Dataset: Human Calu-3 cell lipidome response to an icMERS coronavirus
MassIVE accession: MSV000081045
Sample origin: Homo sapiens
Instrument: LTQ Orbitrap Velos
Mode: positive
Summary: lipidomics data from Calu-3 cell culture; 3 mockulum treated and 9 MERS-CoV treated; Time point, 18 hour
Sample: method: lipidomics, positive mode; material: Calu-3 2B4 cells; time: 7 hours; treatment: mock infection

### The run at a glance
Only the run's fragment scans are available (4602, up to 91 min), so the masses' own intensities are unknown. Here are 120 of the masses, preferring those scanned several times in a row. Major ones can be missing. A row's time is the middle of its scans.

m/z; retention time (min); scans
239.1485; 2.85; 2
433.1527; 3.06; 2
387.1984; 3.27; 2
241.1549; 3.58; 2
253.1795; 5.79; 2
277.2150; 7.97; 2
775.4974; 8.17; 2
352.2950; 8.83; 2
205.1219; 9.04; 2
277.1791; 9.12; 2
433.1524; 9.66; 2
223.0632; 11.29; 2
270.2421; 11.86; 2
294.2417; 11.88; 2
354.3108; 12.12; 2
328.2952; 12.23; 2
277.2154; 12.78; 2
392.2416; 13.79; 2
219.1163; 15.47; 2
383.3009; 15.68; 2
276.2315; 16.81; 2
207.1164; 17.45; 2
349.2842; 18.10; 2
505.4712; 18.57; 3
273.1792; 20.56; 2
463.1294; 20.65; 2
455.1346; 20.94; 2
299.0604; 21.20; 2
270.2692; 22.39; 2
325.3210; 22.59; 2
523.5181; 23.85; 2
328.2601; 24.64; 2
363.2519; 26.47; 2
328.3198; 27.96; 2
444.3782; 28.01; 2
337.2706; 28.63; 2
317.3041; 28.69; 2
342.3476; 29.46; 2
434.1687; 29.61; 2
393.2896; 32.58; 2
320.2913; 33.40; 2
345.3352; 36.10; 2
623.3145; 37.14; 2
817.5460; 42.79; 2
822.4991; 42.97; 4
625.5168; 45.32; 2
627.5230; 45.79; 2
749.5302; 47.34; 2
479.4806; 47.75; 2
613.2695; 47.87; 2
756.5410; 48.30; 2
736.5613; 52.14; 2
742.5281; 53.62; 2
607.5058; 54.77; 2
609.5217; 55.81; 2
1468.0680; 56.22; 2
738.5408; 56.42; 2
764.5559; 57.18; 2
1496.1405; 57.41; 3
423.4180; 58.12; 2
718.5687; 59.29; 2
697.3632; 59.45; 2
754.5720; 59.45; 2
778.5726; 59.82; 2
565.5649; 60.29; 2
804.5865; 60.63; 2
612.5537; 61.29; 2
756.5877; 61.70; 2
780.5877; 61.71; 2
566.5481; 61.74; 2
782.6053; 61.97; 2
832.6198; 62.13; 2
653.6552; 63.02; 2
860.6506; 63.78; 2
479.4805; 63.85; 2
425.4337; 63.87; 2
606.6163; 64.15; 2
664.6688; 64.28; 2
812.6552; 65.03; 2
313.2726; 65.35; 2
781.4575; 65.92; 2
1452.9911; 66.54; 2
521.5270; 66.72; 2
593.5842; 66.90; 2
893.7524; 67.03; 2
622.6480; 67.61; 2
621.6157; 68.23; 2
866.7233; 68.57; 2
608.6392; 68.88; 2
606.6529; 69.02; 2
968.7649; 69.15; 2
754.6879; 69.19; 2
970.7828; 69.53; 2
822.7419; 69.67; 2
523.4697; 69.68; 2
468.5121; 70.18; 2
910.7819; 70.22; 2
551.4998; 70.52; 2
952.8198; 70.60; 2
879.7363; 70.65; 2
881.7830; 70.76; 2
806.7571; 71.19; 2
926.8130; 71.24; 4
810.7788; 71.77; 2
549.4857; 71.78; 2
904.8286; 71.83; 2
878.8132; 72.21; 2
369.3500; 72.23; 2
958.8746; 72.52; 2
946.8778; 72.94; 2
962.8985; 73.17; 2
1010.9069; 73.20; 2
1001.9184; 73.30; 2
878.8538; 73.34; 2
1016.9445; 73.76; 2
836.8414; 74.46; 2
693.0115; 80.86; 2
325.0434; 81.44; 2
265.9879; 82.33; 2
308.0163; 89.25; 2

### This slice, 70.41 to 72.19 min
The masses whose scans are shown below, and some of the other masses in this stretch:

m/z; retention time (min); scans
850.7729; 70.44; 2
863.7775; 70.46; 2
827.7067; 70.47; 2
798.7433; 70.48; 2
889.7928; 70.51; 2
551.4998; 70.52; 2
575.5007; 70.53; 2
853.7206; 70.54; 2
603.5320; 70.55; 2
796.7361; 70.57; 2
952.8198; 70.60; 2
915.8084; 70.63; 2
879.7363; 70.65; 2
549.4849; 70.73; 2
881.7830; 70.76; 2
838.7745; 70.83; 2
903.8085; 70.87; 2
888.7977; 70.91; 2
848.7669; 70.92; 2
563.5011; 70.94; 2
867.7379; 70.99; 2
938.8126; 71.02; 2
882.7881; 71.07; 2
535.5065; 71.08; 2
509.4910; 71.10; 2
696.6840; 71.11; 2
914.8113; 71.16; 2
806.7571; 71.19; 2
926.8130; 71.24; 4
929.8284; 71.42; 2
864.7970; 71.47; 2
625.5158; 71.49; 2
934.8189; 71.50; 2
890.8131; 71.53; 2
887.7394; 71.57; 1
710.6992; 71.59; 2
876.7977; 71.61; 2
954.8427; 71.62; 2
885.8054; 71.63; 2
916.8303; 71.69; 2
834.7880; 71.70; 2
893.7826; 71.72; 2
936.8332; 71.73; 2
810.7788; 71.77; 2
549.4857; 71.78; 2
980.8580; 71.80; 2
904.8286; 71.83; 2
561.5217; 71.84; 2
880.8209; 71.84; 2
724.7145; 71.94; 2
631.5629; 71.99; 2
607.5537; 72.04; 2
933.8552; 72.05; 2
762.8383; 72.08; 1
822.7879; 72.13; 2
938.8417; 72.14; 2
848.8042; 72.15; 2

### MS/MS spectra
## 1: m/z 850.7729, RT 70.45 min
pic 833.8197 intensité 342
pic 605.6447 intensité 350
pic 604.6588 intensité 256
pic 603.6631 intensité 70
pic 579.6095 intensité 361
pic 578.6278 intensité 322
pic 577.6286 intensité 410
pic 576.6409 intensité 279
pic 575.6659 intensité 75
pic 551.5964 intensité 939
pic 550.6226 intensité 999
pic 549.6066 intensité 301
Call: Best ion formula, uncertain: C53H102NO6+. What was isolated is the M+2 isotope of that ion.

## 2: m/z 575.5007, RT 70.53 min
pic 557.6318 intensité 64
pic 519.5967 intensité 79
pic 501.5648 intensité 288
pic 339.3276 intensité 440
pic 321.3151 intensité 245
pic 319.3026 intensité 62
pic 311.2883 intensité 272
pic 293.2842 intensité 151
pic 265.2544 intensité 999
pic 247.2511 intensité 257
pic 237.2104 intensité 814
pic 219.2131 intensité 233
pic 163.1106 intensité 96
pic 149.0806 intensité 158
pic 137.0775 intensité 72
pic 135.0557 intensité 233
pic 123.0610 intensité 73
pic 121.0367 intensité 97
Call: Best ion formula, uncertain: C37H67O4+. A better scan would help confirm this.

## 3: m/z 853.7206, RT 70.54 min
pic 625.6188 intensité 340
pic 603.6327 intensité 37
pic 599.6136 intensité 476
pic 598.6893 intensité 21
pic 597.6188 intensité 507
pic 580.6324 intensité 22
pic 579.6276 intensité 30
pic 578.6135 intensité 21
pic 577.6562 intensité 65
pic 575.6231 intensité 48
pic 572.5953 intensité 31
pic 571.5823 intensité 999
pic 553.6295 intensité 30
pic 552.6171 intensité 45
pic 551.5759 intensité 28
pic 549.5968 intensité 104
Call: C53H98NaO6+; most likely C53H98O6 as [M+Na]+. No structure assigned. A better scan would help confirm this. Confidence 0.88.
Fragment ions: m/z 599.6136 C42H79O+; m/z 597.6188 C39H81O3+; m/z 571.5823 C40H75O+; m/z 549.5968 C38H77O+

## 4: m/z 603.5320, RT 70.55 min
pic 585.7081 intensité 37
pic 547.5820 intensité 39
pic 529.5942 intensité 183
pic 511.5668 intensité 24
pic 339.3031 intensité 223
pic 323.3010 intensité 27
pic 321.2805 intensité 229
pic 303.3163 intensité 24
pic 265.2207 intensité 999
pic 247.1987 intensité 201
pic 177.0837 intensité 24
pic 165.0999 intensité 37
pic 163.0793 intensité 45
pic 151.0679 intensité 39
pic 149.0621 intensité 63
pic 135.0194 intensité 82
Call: The ion is C39H71O4+. A better scan would help confirm this.

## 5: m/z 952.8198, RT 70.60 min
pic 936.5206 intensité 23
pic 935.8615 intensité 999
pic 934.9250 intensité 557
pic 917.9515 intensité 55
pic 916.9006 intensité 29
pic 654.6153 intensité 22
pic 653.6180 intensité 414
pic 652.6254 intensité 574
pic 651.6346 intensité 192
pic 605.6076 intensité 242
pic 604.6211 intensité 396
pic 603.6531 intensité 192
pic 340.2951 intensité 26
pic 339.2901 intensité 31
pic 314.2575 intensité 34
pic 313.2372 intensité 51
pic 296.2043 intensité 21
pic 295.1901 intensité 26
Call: Best ion formula, uncertain: C61H108NO6+. What was isolated is the M+2 isotope of that ion.

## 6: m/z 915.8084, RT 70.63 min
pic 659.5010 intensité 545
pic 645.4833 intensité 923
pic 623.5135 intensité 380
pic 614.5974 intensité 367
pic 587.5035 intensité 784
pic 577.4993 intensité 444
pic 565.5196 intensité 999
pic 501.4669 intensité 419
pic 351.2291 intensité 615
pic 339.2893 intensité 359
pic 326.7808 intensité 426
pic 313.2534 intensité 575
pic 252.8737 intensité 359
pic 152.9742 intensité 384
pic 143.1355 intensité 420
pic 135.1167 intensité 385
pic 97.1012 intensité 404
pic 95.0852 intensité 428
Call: Best ion formula, uncertain: C57H107N2O6+. Another ion of the same compound would help confirm this.

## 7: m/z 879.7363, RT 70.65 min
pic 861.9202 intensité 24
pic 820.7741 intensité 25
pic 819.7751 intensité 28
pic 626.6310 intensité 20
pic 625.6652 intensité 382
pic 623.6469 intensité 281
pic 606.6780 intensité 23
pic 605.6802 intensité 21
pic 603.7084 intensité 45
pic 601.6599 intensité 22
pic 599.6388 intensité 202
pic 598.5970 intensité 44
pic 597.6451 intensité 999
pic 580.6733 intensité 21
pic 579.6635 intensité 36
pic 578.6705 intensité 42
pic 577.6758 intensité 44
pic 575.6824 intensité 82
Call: The ion is C55H100NaO6+. A better scan would help confirm this.

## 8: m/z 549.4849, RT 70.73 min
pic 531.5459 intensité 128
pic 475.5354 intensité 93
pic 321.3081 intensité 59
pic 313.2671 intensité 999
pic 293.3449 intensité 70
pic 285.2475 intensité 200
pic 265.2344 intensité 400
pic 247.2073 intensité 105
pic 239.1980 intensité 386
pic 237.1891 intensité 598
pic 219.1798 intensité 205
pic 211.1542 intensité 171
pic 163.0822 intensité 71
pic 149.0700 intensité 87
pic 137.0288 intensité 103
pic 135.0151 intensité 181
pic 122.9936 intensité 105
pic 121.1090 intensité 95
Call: The ion is C35H65O4+. A better scan would help confirm this.

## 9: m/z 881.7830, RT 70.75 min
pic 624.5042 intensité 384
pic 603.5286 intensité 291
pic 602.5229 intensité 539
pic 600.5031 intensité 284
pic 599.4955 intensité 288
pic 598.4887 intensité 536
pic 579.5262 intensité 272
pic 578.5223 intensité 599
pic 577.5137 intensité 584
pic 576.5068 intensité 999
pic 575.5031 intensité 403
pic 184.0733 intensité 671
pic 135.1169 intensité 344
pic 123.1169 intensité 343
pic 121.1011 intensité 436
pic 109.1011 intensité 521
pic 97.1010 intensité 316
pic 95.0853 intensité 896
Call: By mass alone: 135.1169 C10H15+, 123.1169 C9H15+, 121.1011 C9H13+, 109.1011 C8H13+, 97.1010 C7H13+, 95.0853 C7H11+.

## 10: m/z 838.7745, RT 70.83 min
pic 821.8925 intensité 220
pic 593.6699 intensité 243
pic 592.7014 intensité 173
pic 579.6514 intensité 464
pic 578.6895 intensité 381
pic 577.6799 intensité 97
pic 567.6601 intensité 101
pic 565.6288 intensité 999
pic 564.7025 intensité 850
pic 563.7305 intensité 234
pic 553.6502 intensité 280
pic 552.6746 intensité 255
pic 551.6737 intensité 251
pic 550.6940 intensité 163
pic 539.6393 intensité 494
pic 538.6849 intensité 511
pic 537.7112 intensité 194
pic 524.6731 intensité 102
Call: Best ion formula, uncertain: C52H102NO6+. What was isolated is the M+2 isotope of that ion.

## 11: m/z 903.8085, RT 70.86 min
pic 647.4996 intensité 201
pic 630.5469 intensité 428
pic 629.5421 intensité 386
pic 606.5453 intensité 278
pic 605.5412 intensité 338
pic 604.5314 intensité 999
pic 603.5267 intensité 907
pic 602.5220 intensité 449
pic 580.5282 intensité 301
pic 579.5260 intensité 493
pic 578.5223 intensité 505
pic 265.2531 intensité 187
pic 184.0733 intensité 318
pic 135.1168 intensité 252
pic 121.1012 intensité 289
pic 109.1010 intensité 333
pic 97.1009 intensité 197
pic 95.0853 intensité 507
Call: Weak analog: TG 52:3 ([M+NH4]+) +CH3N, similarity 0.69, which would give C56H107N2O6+. By mass alone: 135.1168 C10H15+, 121.1012 C9H13+, 109.1010 C8H13+, 97.1009 C7H13+, 95.0853 C7H11+.

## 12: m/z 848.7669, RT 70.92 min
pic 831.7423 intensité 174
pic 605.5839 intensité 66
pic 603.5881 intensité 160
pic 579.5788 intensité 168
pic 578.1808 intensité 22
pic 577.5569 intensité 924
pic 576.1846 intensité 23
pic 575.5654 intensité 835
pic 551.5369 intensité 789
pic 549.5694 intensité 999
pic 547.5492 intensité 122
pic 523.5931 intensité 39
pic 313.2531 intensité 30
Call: Best ion formula, uncertain: C53H102NO6+.

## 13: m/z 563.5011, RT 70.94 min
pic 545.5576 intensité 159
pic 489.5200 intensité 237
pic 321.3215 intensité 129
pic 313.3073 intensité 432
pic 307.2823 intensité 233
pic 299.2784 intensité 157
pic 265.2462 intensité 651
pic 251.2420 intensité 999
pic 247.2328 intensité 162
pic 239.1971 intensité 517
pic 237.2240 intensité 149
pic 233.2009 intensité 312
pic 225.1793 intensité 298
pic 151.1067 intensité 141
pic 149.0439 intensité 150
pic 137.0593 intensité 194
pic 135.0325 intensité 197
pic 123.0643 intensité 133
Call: Best ion formula, uncertain: C36H67O4+. A better scan would help confirm this.

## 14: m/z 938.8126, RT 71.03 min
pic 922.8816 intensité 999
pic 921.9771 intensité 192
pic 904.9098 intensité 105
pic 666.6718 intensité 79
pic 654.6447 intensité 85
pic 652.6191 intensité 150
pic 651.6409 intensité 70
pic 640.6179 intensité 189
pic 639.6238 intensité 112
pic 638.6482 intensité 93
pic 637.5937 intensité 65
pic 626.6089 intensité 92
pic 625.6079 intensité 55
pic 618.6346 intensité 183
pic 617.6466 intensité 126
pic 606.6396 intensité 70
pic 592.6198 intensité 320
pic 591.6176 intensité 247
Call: Best ion formula, uncertain: C60H108NO6+.

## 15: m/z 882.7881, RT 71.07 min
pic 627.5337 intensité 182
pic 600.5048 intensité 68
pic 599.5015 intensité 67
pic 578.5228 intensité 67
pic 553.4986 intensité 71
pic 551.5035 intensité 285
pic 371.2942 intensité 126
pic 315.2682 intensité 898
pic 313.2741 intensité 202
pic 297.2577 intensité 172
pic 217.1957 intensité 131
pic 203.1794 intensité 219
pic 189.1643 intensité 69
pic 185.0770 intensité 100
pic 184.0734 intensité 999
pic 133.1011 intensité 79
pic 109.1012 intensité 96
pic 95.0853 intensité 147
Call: By mass alone: 133.1011 C10H13+, 109.1012 C8H13+, 95.0853 C7H11+.

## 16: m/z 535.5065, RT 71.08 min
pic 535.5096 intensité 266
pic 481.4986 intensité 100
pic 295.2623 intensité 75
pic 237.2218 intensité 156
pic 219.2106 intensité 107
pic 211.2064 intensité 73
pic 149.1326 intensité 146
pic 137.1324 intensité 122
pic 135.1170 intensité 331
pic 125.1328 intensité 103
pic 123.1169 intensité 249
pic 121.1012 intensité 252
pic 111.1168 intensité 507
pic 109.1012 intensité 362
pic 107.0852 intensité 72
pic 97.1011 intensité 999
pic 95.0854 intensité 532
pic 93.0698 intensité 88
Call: Best ion formula, uncertain: C35H67O3+. Confidence 0.58.
Fragment ions: m/z 535.5096 precursor; m/z 481.4986 C32H65O2+ (loss of C3H2O); m/z 295.2623 C19H35O2+; m/z 237.2218 C16H29O+; m/z 219.2106 C16H27+; m/z 211.2064 C14H27O+; m/z 149.1326 C11H17+; m/z 137.1324 C10H17+; m/z 135.1170 C10H15+; m/z 125.1328 C9H17+; m/z 123.1169 C9H15+; m/z 121.1012 C9H13+; m/z 111.1168 C8H15+; m/z 109.1012 C8H13+; m/z 107.0852 C8H11+; m/z 97.1011 C7H13+; m/z 95.0854 C7H11+; m/z 93.0698 C7H9+

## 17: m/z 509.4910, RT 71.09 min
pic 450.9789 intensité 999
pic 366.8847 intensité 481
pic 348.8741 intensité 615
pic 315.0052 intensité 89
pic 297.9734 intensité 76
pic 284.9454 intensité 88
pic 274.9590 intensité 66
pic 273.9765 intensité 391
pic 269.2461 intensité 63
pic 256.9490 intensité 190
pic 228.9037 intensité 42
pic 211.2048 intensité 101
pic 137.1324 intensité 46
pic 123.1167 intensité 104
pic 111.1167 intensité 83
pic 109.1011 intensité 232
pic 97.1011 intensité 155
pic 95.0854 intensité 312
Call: By mass alone: 123.1167 C9H15+, 111.1167 C8H15+, 109.1011 C8H13+, 97.1011 C7H13+, 95.0854 C7H11+.

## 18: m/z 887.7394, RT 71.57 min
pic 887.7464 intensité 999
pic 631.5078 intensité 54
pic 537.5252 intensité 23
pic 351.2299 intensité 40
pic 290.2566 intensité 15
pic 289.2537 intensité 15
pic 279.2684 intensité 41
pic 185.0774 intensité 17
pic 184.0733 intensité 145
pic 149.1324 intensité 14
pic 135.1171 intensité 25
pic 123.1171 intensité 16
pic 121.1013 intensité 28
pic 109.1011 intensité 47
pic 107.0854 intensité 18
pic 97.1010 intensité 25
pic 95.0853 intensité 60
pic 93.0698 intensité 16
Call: By mass alone: 149.1324 C11H17+, 135.1171 C10H15+, 123.1171 C9H15+, 121.1013 C9H13+, 109.1011 C8H13+, 107.0854 C8H11+, 97.1010 C7H13+, 95.0853 C7H11+, 93.0698 C7H9+.

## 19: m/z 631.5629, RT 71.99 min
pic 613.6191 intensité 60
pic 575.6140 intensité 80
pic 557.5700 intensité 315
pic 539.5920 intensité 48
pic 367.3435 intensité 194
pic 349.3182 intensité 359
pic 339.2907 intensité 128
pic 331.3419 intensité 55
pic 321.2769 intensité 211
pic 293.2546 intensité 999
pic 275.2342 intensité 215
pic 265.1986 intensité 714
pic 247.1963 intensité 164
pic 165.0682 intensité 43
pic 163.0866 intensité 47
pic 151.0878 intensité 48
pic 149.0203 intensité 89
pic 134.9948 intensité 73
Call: The ion is C41H75O4+. A better scan would help confirm this.

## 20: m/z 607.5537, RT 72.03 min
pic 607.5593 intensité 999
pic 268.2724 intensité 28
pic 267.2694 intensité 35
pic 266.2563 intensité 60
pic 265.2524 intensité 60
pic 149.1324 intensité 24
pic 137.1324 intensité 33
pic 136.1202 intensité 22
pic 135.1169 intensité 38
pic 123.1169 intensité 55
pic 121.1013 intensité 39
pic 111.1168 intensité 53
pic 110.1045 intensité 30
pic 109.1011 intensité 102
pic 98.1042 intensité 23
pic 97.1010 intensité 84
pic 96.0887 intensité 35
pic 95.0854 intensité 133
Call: Formula candidates: C41H71N2O+, score 0.15. By mass alone: 149.1324 C11H17+, 137.1324 C10H17+, 135.1169 C10H15+, 123.1169 C9H15+, 121.1013 C9H13+, 111.1168 C8H15+, 109.1011 C8H13+, 97.1010 C7H13+, 95.0854 C7H11+.

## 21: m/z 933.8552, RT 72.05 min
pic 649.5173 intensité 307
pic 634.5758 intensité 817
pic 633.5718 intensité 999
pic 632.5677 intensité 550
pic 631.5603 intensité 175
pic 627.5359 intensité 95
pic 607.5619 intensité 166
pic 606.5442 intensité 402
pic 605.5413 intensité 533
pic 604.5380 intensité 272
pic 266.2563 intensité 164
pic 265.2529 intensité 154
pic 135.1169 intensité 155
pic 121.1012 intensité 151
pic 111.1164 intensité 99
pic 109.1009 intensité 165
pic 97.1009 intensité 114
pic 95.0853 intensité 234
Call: Best ion formula, uncertain: C58H113N2O6+. Another ion of the same compound would help confirm this. Confidence 0.62.
Fragment ions: m/z 634.5758 C40H76NO4+; m/z 633.5718 C40H75NO4+•; m/z 631.5603 C36H75N2O6+; m/z 606.5442 C38H72NO4+; m/z 265.2529 C18H33O+; m/z 135.1169 C10H15+; m/z 121.1012 C9H13+; m/z 111.1164 C8H15+; m/z 109.1009 C8H13+; m/z 97.1009 C7H13+; m/z 95.0853 C7H11+

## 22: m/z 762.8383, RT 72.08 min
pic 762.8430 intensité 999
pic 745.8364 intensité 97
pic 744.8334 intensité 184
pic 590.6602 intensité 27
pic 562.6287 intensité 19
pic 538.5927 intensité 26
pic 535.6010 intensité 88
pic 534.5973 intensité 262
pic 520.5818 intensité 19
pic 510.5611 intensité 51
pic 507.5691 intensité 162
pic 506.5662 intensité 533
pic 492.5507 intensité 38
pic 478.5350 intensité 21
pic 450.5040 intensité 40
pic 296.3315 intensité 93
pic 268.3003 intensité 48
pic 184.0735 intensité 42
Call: Tentatively hexadecyl-hydroxy-dioctadecylazanium, CCCCCCCCCCCCCCCCCC[N+](O)(CCCCCCCCCCCCCCCC)CCCCCCCCCCCCCCCCCC or a related isomer (C52H108NO, [M]+). Confidence 0.67.
Fragment ions: m/z 762.8430 precursor; m/z 744.8334 C52H106N+ (loss of H2O); m/z 590.6602 C41H84N+; m/z 538.5927 C36H76NO+; m/z 534.5973 C37H76N+; m/z 510.5611 C34H72NO+; m/z 506.5662 C35H72N+; m/z 492.5507 C34H70N+; m/z 450.5040 C31H64N+; m/z 296.3315 C20H42N+; m/z 268.3003 C18H38N+

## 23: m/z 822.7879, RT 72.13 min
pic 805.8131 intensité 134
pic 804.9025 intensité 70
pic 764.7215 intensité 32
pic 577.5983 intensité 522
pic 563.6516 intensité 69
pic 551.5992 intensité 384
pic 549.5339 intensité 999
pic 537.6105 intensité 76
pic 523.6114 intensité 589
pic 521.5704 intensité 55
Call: Best ion formula, uncertain: C52H104NO5+.

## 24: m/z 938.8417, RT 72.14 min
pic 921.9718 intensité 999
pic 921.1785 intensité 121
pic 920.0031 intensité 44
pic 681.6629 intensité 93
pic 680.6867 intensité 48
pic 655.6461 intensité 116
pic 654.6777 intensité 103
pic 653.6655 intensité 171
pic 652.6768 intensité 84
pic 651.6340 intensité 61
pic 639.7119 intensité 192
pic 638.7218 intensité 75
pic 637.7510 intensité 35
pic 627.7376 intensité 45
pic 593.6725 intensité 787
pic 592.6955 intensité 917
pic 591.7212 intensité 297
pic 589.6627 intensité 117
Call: Best ion formula, uncertain: C61H110NO5+. What was isolated is the M+2 isotope of that ion.

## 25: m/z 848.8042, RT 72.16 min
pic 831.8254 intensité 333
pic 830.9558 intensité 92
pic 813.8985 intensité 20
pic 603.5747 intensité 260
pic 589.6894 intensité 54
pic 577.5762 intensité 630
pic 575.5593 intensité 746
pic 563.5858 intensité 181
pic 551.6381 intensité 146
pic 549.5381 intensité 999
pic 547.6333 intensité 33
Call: Best ion formula, uncertain: C54H106NO5+. A better scan would help confirm this.

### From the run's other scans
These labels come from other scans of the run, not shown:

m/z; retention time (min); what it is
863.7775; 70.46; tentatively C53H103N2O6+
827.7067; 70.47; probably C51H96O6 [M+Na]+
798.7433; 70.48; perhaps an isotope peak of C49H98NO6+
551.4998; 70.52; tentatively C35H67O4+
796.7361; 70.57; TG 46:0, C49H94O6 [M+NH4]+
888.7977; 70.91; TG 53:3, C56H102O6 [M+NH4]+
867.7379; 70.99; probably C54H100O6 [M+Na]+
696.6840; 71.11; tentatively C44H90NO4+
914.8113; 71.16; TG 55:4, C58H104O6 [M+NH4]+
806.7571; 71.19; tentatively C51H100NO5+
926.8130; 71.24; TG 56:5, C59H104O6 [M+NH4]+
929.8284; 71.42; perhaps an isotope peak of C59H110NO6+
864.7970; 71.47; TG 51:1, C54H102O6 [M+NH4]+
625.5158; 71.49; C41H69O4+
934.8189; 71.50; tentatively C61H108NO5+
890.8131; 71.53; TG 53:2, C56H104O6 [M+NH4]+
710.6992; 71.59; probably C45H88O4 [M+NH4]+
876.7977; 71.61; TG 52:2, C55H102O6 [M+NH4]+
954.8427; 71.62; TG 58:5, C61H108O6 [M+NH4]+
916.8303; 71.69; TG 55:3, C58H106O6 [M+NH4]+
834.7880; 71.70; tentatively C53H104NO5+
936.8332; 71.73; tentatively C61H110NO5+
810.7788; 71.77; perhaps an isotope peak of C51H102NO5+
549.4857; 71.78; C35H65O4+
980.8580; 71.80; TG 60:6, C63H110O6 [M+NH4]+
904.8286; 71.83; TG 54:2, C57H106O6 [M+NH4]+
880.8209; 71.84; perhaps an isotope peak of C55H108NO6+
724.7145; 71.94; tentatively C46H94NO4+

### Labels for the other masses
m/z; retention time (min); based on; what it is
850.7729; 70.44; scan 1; perhaps an isotope peak of C53H102NO6+
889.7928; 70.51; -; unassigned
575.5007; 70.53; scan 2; tentatively C37H67O4+
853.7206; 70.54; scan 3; probably C53H98O6 [M+Na]+
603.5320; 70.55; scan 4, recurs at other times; probably C39H71O4+ (perhaps background, or a peak's tail)
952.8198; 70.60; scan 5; perhaps an isotope peak of C61H108NO6+
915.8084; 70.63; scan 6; tentatively C57H107N2O6+
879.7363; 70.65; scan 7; probably C55H100NaO6+
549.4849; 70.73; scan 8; probably C35H65O4+
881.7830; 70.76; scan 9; unassigned
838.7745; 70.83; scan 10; perhaps an isotope peak of C52H102NO6+
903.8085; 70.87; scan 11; unassigned
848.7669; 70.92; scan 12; tentatively C53H102NO6+
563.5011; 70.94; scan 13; tentatively C36H67O4+
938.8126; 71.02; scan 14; tentatively C60H108NO6+
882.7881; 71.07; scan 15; unassigned
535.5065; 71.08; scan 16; tentatively C35H67O3+
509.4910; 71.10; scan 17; unassigned
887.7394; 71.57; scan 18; unassigned
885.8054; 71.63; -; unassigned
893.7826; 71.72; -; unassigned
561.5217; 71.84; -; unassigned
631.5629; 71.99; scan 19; probably C41H75O4+
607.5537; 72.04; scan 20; unassigned
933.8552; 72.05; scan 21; tentatively C58H113N2O6+
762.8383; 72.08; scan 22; tentatively hexadecyl-hydroxy-dioctadecylazanium or an isomer, C52H108NO [M]+, usually a lab contaminant
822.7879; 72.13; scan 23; tentatively C52H104NO5+
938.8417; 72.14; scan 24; perhaps an isotope peak of C61H110NO5+
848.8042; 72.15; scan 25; tentatively C54H106NO5+